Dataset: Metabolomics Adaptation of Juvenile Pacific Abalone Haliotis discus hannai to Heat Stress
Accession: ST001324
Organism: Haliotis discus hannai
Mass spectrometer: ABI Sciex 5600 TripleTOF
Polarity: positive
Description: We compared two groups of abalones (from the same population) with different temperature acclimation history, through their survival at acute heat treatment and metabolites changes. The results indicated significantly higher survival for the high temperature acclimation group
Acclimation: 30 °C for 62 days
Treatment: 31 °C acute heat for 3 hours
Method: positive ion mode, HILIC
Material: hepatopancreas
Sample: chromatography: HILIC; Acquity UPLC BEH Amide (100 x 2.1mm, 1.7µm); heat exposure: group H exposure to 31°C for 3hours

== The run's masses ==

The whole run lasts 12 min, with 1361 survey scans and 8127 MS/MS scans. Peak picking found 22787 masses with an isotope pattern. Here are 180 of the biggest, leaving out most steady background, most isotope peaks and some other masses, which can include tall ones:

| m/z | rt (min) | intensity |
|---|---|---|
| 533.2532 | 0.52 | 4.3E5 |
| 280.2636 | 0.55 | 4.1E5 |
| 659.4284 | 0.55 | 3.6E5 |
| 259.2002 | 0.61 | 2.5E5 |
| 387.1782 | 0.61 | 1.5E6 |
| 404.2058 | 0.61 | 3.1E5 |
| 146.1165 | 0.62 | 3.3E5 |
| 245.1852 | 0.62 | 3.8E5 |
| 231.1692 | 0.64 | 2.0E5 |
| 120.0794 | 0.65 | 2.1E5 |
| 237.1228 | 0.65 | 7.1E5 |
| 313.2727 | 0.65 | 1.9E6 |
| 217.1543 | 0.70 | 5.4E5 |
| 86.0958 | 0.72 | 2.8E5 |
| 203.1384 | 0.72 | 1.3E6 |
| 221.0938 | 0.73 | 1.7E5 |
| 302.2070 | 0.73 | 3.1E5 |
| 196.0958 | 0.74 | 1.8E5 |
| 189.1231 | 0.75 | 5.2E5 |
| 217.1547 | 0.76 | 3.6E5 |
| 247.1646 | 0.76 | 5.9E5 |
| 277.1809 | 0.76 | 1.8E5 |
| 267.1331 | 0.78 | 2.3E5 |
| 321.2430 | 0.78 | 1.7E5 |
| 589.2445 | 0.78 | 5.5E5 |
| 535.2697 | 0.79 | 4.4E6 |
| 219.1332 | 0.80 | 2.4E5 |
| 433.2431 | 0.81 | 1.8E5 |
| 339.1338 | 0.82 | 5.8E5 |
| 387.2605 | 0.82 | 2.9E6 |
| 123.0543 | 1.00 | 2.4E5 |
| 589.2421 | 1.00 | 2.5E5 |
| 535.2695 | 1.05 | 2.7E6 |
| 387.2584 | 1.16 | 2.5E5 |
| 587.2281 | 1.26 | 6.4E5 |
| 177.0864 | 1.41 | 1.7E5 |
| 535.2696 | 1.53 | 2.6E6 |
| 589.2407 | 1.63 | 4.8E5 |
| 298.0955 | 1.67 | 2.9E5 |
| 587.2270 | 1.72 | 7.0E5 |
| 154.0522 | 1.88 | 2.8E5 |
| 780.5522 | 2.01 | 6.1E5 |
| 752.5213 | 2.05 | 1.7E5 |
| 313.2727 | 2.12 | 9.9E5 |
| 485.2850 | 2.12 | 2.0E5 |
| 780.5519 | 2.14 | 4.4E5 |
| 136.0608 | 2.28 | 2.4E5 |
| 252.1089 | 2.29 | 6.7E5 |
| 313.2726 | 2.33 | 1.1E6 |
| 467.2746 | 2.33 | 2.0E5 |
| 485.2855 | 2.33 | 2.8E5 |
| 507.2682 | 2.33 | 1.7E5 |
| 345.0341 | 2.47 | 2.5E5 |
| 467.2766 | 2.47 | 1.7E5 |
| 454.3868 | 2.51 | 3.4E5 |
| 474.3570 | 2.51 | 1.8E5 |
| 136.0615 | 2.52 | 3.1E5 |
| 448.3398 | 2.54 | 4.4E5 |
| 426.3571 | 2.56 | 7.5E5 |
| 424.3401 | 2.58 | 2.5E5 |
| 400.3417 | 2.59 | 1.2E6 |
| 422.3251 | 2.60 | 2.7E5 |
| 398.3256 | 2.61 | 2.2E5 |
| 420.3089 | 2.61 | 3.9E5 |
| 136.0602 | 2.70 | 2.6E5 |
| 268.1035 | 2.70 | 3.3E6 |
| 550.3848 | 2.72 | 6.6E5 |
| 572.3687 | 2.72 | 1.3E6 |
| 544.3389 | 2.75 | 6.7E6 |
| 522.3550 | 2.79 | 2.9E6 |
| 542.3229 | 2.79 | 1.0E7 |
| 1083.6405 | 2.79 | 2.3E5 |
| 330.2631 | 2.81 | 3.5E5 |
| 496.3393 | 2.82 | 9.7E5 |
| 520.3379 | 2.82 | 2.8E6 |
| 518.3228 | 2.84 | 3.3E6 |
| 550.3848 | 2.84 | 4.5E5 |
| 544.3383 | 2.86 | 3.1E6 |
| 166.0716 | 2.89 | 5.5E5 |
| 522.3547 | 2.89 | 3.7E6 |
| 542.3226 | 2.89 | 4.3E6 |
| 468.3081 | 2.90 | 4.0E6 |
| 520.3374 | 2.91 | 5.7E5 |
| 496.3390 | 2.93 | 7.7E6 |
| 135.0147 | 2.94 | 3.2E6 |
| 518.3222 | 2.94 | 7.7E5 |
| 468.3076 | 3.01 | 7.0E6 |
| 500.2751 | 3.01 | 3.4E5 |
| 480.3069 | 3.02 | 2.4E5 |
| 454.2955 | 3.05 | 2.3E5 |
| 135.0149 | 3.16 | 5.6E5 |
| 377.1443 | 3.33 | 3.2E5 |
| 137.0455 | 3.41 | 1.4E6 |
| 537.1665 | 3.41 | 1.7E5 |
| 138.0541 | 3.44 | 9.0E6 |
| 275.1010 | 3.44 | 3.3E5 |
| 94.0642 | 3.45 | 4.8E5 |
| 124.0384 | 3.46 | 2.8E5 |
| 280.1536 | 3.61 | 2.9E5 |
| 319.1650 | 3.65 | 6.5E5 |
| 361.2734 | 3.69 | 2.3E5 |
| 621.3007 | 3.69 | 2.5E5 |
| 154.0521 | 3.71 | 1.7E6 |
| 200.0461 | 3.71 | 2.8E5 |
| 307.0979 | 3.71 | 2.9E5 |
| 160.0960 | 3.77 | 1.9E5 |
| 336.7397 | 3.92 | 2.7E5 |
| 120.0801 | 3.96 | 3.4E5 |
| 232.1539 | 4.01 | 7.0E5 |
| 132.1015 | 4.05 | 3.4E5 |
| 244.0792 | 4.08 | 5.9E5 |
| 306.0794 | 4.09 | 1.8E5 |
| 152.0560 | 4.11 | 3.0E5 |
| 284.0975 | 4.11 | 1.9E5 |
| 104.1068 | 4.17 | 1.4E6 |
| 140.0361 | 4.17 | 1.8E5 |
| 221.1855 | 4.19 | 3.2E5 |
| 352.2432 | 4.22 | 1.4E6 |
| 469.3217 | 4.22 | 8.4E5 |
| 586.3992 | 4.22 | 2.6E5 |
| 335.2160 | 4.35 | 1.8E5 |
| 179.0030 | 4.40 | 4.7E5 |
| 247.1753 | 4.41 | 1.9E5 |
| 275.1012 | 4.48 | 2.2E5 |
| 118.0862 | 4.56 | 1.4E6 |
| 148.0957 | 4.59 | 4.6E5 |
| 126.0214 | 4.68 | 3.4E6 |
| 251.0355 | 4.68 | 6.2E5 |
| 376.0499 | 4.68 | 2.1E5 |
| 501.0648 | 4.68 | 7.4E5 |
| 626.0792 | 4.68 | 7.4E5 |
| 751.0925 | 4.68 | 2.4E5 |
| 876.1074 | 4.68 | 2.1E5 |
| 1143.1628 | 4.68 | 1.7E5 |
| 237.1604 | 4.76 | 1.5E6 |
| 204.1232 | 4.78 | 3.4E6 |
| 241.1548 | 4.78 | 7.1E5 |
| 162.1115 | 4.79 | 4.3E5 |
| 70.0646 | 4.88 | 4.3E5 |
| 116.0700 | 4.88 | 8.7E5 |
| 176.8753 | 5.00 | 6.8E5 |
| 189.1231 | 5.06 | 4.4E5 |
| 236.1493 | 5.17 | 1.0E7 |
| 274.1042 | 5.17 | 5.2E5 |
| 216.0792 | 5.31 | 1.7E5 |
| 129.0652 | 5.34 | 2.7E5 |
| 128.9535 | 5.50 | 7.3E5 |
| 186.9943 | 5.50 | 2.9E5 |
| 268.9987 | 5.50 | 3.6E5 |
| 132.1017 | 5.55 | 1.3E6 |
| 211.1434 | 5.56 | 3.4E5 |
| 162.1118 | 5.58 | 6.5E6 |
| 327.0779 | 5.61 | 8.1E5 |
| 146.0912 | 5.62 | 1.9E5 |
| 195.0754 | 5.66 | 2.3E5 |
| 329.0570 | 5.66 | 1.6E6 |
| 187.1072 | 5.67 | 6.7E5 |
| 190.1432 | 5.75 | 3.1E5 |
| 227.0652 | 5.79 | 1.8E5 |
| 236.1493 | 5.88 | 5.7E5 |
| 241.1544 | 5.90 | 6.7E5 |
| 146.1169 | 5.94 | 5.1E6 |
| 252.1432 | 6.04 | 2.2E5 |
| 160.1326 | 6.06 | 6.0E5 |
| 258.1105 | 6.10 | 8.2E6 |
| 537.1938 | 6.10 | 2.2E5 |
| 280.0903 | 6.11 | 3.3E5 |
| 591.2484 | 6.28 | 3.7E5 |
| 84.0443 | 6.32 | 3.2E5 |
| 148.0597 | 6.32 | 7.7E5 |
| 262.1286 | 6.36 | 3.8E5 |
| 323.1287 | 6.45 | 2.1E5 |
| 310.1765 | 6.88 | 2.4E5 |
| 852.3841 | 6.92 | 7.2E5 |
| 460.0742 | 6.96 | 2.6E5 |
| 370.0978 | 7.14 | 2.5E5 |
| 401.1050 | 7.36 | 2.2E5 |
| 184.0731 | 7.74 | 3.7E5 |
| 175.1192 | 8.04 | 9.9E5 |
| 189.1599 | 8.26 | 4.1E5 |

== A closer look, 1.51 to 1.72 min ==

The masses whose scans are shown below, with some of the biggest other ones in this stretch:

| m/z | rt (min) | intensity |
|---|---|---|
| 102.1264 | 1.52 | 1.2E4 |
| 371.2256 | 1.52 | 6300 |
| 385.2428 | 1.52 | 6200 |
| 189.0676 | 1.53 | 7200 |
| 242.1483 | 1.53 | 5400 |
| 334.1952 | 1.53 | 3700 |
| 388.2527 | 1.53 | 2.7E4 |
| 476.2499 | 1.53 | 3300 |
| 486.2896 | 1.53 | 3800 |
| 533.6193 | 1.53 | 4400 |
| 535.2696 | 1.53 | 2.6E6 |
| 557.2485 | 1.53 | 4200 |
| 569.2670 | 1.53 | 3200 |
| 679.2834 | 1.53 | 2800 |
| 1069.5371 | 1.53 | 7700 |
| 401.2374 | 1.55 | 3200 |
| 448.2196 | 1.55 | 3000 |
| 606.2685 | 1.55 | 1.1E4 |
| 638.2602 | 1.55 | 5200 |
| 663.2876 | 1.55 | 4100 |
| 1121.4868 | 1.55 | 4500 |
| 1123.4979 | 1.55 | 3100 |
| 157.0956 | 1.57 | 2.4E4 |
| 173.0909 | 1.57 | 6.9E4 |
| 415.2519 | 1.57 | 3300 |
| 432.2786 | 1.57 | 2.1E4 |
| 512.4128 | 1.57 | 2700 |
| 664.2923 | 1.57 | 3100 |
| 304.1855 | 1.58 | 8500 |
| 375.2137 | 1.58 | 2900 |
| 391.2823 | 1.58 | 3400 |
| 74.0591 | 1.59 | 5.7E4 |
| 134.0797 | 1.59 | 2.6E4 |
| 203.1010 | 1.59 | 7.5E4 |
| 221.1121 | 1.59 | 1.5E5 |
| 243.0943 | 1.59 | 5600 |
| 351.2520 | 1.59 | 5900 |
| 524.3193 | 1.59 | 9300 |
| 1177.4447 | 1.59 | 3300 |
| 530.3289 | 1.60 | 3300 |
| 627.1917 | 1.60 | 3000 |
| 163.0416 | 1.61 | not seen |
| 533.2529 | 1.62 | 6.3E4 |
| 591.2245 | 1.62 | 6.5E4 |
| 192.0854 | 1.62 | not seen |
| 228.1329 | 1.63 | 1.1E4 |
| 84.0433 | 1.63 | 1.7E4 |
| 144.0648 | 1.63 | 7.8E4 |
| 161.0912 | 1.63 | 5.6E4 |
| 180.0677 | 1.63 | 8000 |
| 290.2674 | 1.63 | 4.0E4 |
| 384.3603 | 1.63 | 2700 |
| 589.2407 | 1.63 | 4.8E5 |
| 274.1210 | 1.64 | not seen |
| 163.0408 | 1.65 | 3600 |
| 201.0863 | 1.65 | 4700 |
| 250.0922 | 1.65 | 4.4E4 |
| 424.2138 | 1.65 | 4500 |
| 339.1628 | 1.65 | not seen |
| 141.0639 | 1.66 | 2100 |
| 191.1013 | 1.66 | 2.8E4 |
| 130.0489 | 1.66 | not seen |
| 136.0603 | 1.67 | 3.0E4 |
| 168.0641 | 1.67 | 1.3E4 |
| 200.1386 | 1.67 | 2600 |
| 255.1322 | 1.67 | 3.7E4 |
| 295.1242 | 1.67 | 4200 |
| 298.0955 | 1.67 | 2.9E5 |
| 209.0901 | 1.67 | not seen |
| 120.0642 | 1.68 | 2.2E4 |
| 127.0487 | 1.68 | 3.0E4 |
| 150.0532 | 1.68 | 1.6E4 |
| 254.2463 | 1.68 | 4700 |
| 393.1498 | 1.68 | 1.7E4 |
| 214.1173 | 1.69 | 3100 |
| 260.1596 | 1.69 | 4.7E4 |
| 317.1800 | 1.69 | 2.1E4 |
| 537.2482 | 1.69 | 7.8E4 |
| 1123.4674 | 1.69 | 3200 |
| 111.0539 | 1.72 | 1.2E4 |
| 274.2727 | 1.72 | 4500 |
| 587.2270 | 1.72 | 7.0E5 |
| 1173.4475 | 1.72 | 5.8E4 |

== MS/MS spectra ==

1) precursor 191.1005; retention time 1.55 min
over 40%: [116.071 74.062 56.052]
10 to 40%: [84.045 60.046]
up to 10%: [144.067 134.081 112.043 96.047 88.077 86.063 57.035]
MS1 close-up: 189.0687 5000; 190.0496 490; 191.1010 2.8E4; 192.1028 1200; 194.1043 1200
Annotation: Composition C7H15N2O4+; not identified further. Some main peaks are unassigned, so the spectrum may be mixed.

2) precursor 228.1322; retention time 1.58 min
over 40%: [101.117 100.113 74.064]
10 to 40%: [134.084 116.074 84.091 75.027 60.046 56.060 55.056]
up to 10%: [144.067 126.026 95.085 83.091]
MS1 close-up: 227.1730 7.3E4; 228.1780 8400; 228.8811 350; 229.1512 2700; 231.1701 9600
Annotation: Low-mass fragments fit 100.113 C6H14N+, 60.046 C2H6NO+, 55.056 C4H7+.

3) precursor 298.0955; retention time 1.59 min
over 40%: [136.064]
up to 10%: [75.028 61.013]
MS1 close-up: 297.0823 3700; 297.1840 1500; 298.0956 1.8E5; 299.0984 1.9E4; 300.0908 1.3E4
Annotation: [M+H]+, C11H15N5O3S, CSCC1OC(n2cnc3c(N)ncnc32)C(O)C1O, 5'-methylthioadenosine [level 2].
Assigned peaks: 136.064 C5H6N5+ protonated adenine | 75.028 C3H7S+

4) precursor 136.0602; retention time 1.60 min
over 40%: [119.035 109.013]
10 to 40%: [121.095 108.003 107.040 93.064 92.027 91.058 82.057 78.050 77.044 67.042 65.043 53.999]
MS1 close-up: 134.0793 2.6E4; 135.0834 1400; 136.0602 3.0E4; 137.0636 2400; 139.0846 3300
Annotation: Composition C5H6N5+; not identified further. A better scan would help confirm this. Some main peaks are unassigned, so the spectrum may be mixed.

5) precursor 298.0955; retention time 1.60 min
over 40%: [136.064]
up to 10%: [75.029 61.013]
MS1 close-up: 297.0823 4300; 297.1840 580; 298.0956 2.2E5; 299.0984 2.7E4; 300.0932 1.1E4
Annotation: Best structure, with high confidence: 5'-methylthioadenosine, CSCC1OC(n2cnc3c(N)ncnc32)C(O)C1O (C11H15N5O3S, [M+H]+). (p = 0.96).
Possible structures for C11H15N5O3S [M+H]+ (probability): 5'-methylthioadenosine, CSCC1OC(n2cnc3c(N)ncnc32)C(O)C1O 96% | something else 4%
Assigned peaks: 136.064 C5H6N5+ protonated adenine

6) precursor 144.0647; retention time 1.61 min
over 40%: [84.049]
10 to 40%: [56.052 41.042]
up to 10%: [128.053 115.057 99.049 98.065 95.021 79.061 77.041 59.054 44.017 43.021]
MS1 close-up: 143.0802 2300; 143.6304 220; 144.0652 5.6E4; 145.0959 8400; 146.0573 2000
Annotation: Best ion formula, uncertain: C6H10NO3+. The call may need more than this one scan. Some main peaks are unassigned, so the spectrum may be mixed.

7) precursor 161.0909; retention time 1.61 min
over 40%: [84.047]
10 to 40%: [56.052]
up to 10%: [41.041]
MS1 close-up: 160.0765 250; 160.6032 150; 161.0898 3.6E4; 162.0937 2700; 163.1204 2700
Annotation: Best ion formula, uncertain: C6H13N2O3+. This ion alone may not settle the call. Some main peaks are unassigned, so the spectrum may be mixed.

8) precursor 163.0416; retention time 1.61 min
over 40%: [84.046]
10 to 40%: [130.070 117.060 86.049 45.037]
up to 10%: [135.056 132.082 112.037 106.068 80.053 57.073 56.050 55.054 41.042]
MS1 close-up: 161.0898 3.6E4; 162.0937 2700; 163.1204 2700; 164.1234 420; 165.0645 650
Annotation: Best ion formula, uncertain: C6H11O3S+. This ion alone may not settle the call. Some main peaks are unassigned, so the spectrum may be mixed.

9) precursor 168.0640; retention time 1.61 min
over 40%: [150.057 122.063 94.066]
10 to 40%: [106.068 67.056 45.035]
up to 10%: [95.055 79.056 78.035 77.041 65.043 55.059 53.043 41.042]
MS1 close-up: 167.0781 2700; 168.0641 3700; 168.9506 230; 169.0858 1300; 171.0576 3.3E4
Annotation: Best ion formula, uncertain: C8H10NO3+. This ion alone may not settle the call. (p = 0.80).
Assigned peaks: 150.057 C8H8NO2+ (loss of H2O) | 94.066 C6H8N+ (loss of C2H2O3) | 79.056 C6H7+ (loss of C2H3NO3) | 78.035 C5H4N+ (loss of C3H6O3) | 45.035 C2H5O+

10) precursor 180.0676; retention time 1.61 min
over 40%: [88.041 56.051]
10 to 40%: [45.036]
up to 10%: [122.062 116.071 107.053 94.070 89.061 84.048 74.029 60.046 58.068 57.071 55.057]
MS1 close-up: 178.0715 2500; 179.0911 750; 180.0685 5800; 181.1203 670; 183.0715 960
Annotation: Ion C6H14NO3S+, likely [M+H]+ of C6H13NO3S; structure open. (p = 0.93).
Possible structures for C6H13NO3S [M+H]+ (probability): 2-(methylamino)-4-methylsulfinylbutanoic acid, CNC(CC[S+](C)[O-])C(=O)O 11% | something else 89%
Assigned peaks: 116.071 C5H10NO2+ (loss of CH4OS) | 107.053 C4H11OS+ (loss of C2H3NO2) | 88.041 C3H6NO2+ (loss of C3H8OS) | 60.046 C2H6NO+ | 57.071 C4H9+ | 56.051 C3H6N+

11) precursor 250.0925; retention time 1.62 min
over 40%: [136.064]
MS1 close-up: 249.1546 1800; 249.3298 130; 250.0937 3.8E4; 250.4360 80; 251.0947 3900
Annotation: Composition C10H12N5O3+; not identified further. (p = 1.00).
Assigned peaks: 136.064 C5H6N5+

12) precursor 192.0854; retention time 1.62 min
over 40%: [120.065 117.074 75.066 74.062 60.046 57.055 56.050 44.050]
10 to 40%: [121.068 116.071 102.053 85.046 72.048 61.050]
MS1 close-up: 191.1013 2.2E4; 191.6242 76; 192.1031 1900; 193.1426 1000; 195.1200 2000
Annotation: Best ion formula, uncertain: C7H14NO5+.

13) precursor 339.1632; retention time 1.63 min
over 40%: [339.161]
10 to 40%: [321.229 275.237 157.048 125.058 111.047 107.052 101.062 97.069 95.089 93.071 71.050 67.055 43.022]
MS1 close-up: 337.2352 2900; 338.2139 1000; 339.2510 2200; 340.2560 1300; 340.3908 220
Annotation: Low-mass fragments fit 101.062 C5H9O2+, 93.071 C7H9+, 67.055 C5H7+.

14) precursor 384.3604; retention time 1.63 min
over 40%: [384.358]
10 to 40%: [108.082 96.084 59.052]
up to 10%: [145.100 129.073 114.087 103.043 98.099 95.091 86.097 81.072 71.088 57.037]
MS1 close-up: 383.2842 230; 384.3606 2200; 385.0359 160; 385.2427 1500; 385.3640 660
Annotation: Low-mass fragments fit 108.082 C7H10N+, 98.099 C6H12N+, 86.097 C5H12N+, 81.072 C6H9+, 71.088 C5H11+. Commonly read as 86.097 (leucine or isoleucine immonium), though other structures fit.

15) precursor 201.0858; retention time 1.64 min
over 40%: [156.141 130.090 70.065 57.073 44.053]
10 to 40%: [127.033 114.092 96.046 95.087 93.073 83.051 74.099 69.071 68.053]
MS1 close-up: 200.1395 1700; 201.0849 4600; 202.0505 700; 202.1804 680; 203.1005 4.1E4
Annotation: Best ion formula, uncertain: C8H13N2O4+. The call may need more than this one scan. Some main peaks are unassigned, so the spectrum may be mixed.

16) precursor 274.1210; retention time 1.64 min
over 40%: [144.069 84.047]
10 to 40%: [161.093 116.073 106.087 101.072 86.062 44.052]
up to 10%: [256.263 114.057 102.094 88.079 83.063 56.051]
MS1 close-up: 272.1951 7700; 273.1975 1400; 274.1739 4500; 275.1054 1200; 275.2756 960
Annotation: Low-mass fragments fit 116.073 C5H10NO2+, 114.057 C5H8NO2+, 106.087 C4H12NO2+, 101.072 C4H9N2O+, 86.062 C4H8NO+, 56.051 C3H6N+.

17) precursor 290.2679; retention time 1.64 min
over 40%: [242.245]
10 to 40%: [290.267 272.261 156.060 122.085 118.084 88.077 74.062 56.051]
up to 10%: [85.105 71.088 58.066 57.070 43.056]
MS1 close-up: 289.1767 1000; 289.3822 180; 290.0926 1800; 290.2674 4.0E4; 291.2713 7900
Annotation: Composition C16H36NO3+; not identified further. This ion alone may not settle the call. Some main peaks are unassigned, so the spectrum may be mixed.

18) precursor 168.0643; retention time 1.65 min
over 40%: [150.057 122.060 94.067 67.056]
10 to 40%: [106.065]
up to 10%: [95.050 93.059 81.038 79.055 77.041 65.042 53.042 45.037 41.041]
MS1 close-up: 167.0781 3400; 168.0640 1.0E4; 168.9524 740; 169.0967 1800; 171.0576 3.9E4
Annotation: Composition C8H10NO3+; not identified further. (p = 1.00).
Assigned peaks: 150.057 C8H8NO2+ (loss of H2O) | 122.060 C7H8NO+ (loss of CH2O2) | 106.065 C7H8N+ (loss of CH2O3) | 94.067 C6H8N+ (loss of C2H2O3)

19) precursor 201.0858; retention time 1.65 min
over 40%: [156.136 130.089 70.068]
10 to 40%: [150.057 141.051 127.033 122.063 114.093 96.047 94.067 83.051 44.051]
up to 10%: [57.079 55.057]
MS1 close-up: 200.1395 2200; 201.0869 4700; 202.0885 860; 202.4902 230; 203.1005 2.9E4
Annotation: Low-mass fragments fit 130.089 C6H12NO2+, 44.051 C2H6N+.

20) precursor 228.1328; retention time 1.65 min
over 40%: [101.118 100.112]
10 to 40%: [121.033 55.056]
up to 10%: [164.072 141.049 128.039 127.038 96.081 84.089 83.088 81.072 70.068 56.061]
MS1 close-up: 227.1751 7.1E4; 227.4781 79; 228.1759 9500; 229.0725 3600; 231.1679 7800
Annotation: Low-mass fragments fit 100.112 C6H14N+, 55.056 C4H7+.

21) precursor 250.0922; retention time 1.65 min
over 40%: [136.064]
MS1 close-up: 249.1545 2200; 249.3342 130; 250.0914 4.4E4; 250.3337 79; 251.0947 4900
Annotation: Ion C10H12N5O3+, likely [M+H]+ of C10H11N5O3; structure open. (p = 0.83).
Possible structures for C10H11N5O3 [M+H]+ (probability): Nc1ncnc2c1ncn2C1C=C(O)C(CO)O1 (in silico) 12% | Nc1ncnc2c1ncn2C1OC(CO)C=C1O 8% | Nc1ncnc2c1ncn2C1OC(CO)C2OC21 4% | something else 76%
Assigned peaks: 136.064 C5H6N5+

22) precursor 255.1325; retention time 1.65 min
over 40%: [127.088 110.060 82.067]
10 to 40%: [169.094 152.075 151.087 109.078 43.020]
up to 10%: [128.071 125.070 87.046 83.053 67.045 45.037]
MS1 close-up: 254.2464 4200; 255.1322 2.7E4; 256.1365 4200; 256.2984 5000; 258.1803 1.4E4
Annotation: Best ion formula, uncertain: C12H19N2O4+. (p = 0.53).
Assigned peaks: 151.087 C8H11N2O+ | 128.071 C6H10NO2+ | 127.088 C6H11N2O+ | 110.060 C6H8NO+ | 109.078 C6H9N2+ | 82.067 C5H8N+

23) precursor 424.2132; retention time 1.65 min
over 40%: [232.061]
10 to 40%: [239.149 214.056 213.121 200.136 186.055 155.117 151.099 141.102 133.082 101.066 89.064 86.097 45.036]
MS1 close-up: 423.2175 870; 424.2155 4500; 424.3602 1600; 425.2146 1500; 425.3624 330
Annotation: Low-mass fragments fit 86.097 C5H12N+. Commonly read as 86.097 (leucine or isoleucine immonium), though other structures fit.

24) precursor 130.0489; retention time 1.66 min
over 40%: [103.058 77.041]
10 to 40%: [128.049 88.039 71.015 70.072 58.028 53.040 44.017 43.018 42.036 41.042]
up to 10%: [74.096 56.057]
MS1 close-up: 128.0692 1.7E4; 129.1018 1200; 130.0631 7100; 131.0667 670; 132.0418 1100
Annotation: Best ion formula, uncertain: C5H8NO3+. The call may need more than this one scan.

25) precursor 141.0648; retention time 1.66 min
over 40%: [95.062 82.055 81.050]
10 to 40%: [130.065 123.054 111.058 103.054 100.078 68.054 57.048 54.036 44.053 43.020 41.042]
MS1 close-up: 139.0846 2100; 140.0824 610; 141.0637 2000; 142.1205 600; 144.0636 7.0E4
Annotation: Best ion formula, uncertain: C6H9N2O2+. Some main peaks are unassigned, so the spectrum may be mixed.

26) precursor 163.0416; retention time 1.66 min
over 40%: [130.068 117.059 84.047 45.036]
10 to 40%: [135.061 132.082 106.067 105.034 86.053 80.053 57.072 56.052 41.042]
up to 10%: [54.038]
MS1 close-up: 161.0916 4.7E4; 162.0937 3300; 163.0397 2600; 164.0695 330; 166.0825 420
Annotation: Appears at about the same time as scan 10, and together they fit one molecule, C6H13NO3S, as [M+H]+ there and [M+H-NH3]+ here. So this ion is probably C6H11O3S+.

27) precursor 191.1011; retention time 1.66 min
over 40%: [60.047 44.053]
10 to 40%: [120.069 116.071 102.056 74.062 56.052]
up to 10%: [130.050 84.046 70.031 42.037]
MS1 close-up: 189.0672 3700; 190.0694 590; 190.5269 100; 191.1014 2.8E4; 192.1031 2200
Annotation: Ion C7H15N2O4+, likely [M+H]+ of C7H14N2O4; structure open. Some main peaks are unassigned, so the spectrum may be mixed.

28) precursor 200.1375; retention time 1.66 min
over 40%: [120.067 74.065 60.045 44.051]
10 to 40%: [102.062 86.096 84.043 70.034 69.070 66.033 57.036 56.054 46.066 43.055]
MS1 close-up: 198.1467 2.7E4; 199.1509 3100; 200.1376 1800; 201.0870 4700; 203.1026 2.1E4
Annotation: Low-mass fragments fit 86.096 C5H12N+, 60.045 C2H6NO+, 46.066 C2H8N+, 44.051 C2H6N+, 43.055 C3H7+. Commonly read as 86.096 (leucine or isoleucine immonium), though other structures fit.

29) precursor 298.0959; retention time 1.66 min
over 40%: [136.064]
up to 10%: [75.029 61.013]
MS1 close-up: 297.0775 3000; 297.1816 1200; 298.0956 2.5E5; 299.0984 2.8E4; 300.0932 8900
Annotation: Best structure, with high confidence: 5'-methylthioadenosine, CSCC1OC(n2cnc3c(N)ncnc32)C(O)C1O (C11H15N5O3S, [M+H]+). (p = 0.96).
Possible structures for C11H15N5O3S [M+H]+ (probability): 5'-methylthioadenosine, CSCC1OC(n2cnc3c(N)ncnc32)C(O)C1O 96% | something else 4%
Assigned peaks: 136.064 C5H6N5+ protonated adenine

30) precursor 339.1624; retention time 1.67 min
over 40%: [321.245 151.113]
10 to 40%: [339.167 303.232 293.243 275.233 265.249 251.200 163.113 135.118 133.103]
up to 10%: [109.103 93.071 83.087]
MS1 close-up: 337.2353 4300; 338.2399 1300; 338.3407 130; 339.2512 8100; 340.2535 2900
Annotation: Composition C13H24N4NaO5+; not identified further. This ion alone may not settle the call.

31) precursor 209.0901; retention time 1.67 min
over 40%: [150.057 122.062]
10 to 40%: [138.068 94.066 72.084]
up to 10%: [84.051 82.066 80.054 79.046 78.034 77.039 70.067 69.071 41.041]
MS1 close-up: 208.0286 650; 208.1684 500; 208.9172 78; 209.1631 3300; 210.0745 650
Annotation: Best ion formula, uncertain: C10H13N2O3+. This ion alone may not settle the call. (p = 0.65).
Assigned peaks: 150.057 C8H8NO2+ (loss of C2H5NO) | 122.062 C7H8NO+ (loss of C3H5NO2) | 94.066 C6H8N+ | 82.066 C5H8N+ | 78.034 C5H4N+ | 77.039 C6H5+ | 70.067 C4H8N+ | 69.071 C5H9+

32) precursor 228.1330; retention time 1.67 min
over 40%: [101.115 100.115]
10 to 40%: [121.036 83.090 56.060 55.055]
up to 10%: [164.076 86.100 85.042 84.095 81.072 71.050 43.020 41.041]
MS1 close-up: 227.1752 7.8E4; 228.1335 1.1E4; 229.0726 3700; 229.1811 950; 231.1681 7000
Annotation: Low-mass fragments fit 55.055 C4H7+.

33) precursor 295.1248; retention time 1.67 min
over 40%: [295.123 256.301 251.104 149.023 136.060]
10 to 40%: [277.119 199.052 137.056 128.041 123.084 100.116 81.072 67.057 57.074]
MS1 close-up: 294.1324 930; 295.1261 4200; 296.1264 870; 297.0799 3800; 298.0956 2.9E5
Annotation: Losses from the precursor: H2O to 277.119. Low-mass fragments fit 81.072 C6H9+.

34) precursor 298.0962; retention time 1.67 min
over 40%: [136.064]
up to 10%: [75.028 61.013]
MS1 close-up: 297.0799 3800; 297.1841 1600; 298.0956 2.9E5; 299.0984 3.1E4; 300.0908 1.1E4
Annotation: Best structure, with high confidence: 5'-methylthioadenosine, CSCC1OC(n2cnc3c(N)ncnc32)C(O)C1O (C11H15N5O3S, [M+H]+). (p = 0.96). Class: 5'-deoxyribonucleosides.
Possible structures for C11H15N5O3S [M+H]+ (probability): 5'-methylthioadenosine, CSCC1OC(n2cnc3c(N)ncnc32)C(O)C1O 96% | something else 4%
Assigned peaks: 136.064 C5H6N5+ protonated adenine

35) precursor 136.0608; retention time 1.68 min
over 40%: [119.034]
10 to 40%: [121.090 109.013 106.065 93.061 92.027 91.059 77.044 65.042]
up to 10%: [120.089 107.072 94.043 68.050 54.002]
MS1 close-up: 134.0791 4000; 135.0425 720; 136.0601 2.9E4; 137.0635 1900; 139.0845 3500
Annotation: Composition C5H6N5+; not identified further.

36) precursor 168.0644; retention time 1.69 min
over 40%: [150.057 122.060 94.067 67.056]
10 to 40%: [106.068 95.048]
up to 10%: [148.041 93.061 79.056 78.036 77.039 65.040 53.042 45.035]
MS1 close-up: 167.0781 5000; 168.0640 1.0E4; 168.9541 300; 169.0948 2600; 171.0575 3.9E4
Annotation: Composition C8H10NO3+; not identified further. (p = 1.00).
Assigned peaks: 150.057 C8H8NO2+ (loss of H2O) | 122.060 C7H8NO+ (loss of CH2O2) | 94.067 C6H8N+ (loss of C2H2O3) | 79.056 C6H7+ (loss of C2H3NO3) | 77.039 C6H5+ (loss of C2H5NO3) | 65.040 C5H5+

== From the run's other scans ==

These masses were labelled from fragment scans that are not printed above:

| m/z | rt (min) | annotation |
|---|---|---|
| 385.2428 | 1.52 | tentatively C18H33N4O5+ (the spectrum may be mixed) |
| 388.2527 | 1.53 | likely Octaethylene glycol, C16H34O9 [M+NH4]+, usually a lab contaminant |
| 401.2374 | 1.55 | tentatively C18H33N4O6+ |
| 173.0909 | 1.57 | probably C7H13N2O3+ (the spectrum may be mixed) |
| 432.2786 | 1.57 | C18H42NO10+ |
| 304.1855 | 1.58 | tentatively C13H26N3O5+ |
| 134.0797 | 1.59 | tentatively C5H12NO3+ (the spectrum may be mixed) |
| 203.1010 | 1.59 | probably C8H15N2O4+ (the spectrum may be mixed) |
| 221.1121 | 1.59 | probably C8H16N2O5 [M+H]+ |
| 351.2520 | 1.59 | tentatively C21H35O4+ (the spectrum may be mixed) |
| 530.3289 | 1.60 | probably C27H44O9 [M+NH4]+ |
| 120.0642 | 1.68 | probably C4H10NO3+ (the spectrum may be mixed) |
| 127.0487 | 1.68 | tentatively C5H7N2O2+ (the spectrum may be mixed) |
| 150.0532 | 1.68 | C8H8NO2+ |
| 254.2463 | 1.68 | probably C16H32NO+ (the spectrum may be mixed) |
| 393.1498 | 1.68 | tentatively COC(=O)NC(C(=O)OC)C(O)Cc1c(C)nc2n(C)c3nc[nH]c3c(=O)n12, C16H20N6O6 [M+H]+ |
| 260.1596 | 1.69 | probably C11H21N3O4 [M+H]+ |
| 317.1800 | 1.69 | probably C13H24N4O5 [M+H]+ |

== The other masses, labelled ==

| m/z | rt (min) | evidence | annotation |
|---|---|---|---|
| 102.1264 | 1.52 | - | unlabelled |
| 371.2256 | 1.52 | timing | probably [M+H]+ of the molecule that gives 388.2527 (likely Octaethylene glycol), usually a lab contaminant |
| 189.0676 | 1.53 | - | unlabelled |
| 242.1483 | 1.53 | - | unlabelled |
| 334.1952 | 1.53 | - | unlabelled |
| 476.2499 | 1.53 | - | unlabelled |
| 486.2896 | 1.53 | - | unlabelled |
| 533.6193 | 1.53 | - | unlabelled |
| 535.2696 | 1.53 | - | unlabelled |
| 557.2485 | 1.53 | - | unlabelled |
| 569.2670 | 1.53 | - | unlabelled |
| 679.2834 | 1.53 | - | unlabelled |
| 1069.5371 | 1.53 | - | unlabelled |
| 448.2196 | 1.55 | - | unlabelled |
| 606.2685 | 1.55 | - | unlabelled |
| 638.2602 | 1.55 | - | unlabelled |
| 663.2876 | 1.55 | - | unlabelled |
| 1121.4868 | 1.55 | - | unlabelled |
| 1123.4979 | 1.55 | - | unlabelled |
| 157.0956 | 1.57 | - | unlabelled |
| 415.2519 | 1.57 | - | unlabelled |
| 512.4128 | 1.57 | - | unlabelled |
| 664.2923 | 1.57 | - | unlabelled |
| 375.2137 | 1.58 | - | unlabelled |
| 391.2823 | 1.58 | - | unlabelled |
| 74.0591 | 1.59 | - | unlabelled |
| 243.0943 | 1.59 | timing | probably [M+Na]+ of the molecule that gives 221.1121 (C8H16N2O5) |
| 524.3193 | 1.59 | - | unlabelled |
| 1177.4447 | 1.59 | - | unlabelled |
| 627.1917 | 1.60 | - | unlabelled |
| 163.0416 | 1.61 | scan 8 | tentatively C6H11O3S+ (the spectrum may be mixed) (not in the survey scan, so doubtful) |
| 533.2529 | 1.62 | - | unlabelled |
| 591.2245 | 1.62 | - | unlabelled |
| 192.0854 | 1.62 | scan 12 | tentatively C7H14NO5+ (not in the survey scan, so doubtful) |
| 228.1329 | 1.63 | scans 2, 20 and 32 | unlabelled |
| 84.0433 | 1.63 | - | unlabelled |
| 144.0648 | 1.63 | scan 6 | tentatively C6H10NO3+ (the spectrum may be mixed) |
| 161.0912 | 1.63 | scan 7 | tentatively C6H13N2O3+ (the spectrum may be mixed) |
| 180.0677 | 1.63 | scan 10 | probably C6H13NO3S [M+H]+ |
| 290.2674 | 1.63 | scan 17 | probably C16H36NO3+ (the spectrum may be mixed) |
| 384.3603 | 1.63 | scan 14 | unlabelled |
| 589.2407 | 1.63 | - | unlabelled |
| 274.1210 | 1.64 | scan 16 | unlabelled |
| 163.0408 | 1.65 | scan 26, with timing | probably [M+H-NH3]+ of the molecule that gives 180.0677 (C6H13NO3S) |
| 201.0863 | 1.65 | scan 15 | tentatively C8H13N2O4+ (the spectrum may be mixed) |
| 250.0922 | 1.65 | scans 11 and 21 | probably C10H11N5O3 [M+H]+ |
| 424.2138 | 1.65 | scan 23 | unlabelled |
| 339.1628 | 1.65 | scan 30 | probably C13H24N4NaO5+ (not in the survey scan, so doubtful) |
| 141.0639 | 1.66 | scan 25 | tentatively C6H9N2O2+ (the spectrum may be mixed) |
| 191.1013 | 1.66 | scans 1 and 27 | probably C7H14N2O4 [M+H]+ (the spectrum may be mixed) |
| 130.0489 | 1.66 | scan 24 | tentatively C5H8NO3+ (not in the survey scan, so doubtful) |
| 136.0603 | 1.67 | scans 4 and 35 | probably C5H6N5+ (the spectrum may be mixed) |
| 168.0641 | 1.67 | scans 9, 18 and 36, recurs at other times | tentatively C8H10NO3+ (perhaps background, or a peak's tail) |
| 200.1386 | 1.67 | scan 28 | unlabelled |
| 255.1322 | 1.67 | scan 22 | tentatively C12H19N2O4+ |
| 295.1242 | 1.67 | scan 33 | unlabelled |
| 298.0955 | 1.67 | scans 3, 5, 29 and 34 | putatively 5'-methylthioadenosine, C11H15N5O3S [M+H]+ |
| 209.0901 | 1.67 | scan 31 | tentatively C10H13N2O3+ (not in the survey scan, so doubtful) |
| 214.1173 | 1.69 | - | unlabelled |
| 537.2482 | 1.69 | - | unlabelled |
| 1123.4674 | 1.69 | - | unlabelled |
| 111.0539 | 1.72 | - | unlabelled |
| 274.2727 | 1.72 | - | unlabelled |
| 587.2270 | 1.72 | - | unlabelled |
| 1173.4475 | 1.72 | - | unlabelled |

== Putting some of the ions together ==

- At 1.53 min, 2 masses probably come from one molecule, likely Octaethylene glycol (C16H34O9), usually a lab contaminant: 388.2527 [M+NH4]+ and 371.2256 [M+H]+.
- At 1.59 min, 2 masses probably come from one molecule, C8H16N2O5: 221.1121 [M+H]+ and 243.0943 [M+Na]+.
- At 1.63 min, 2 masses probably come from one molecule, C6H13NO3S: 180.0677 [M+H]+ and 163.0408 [M+H-NH3]+.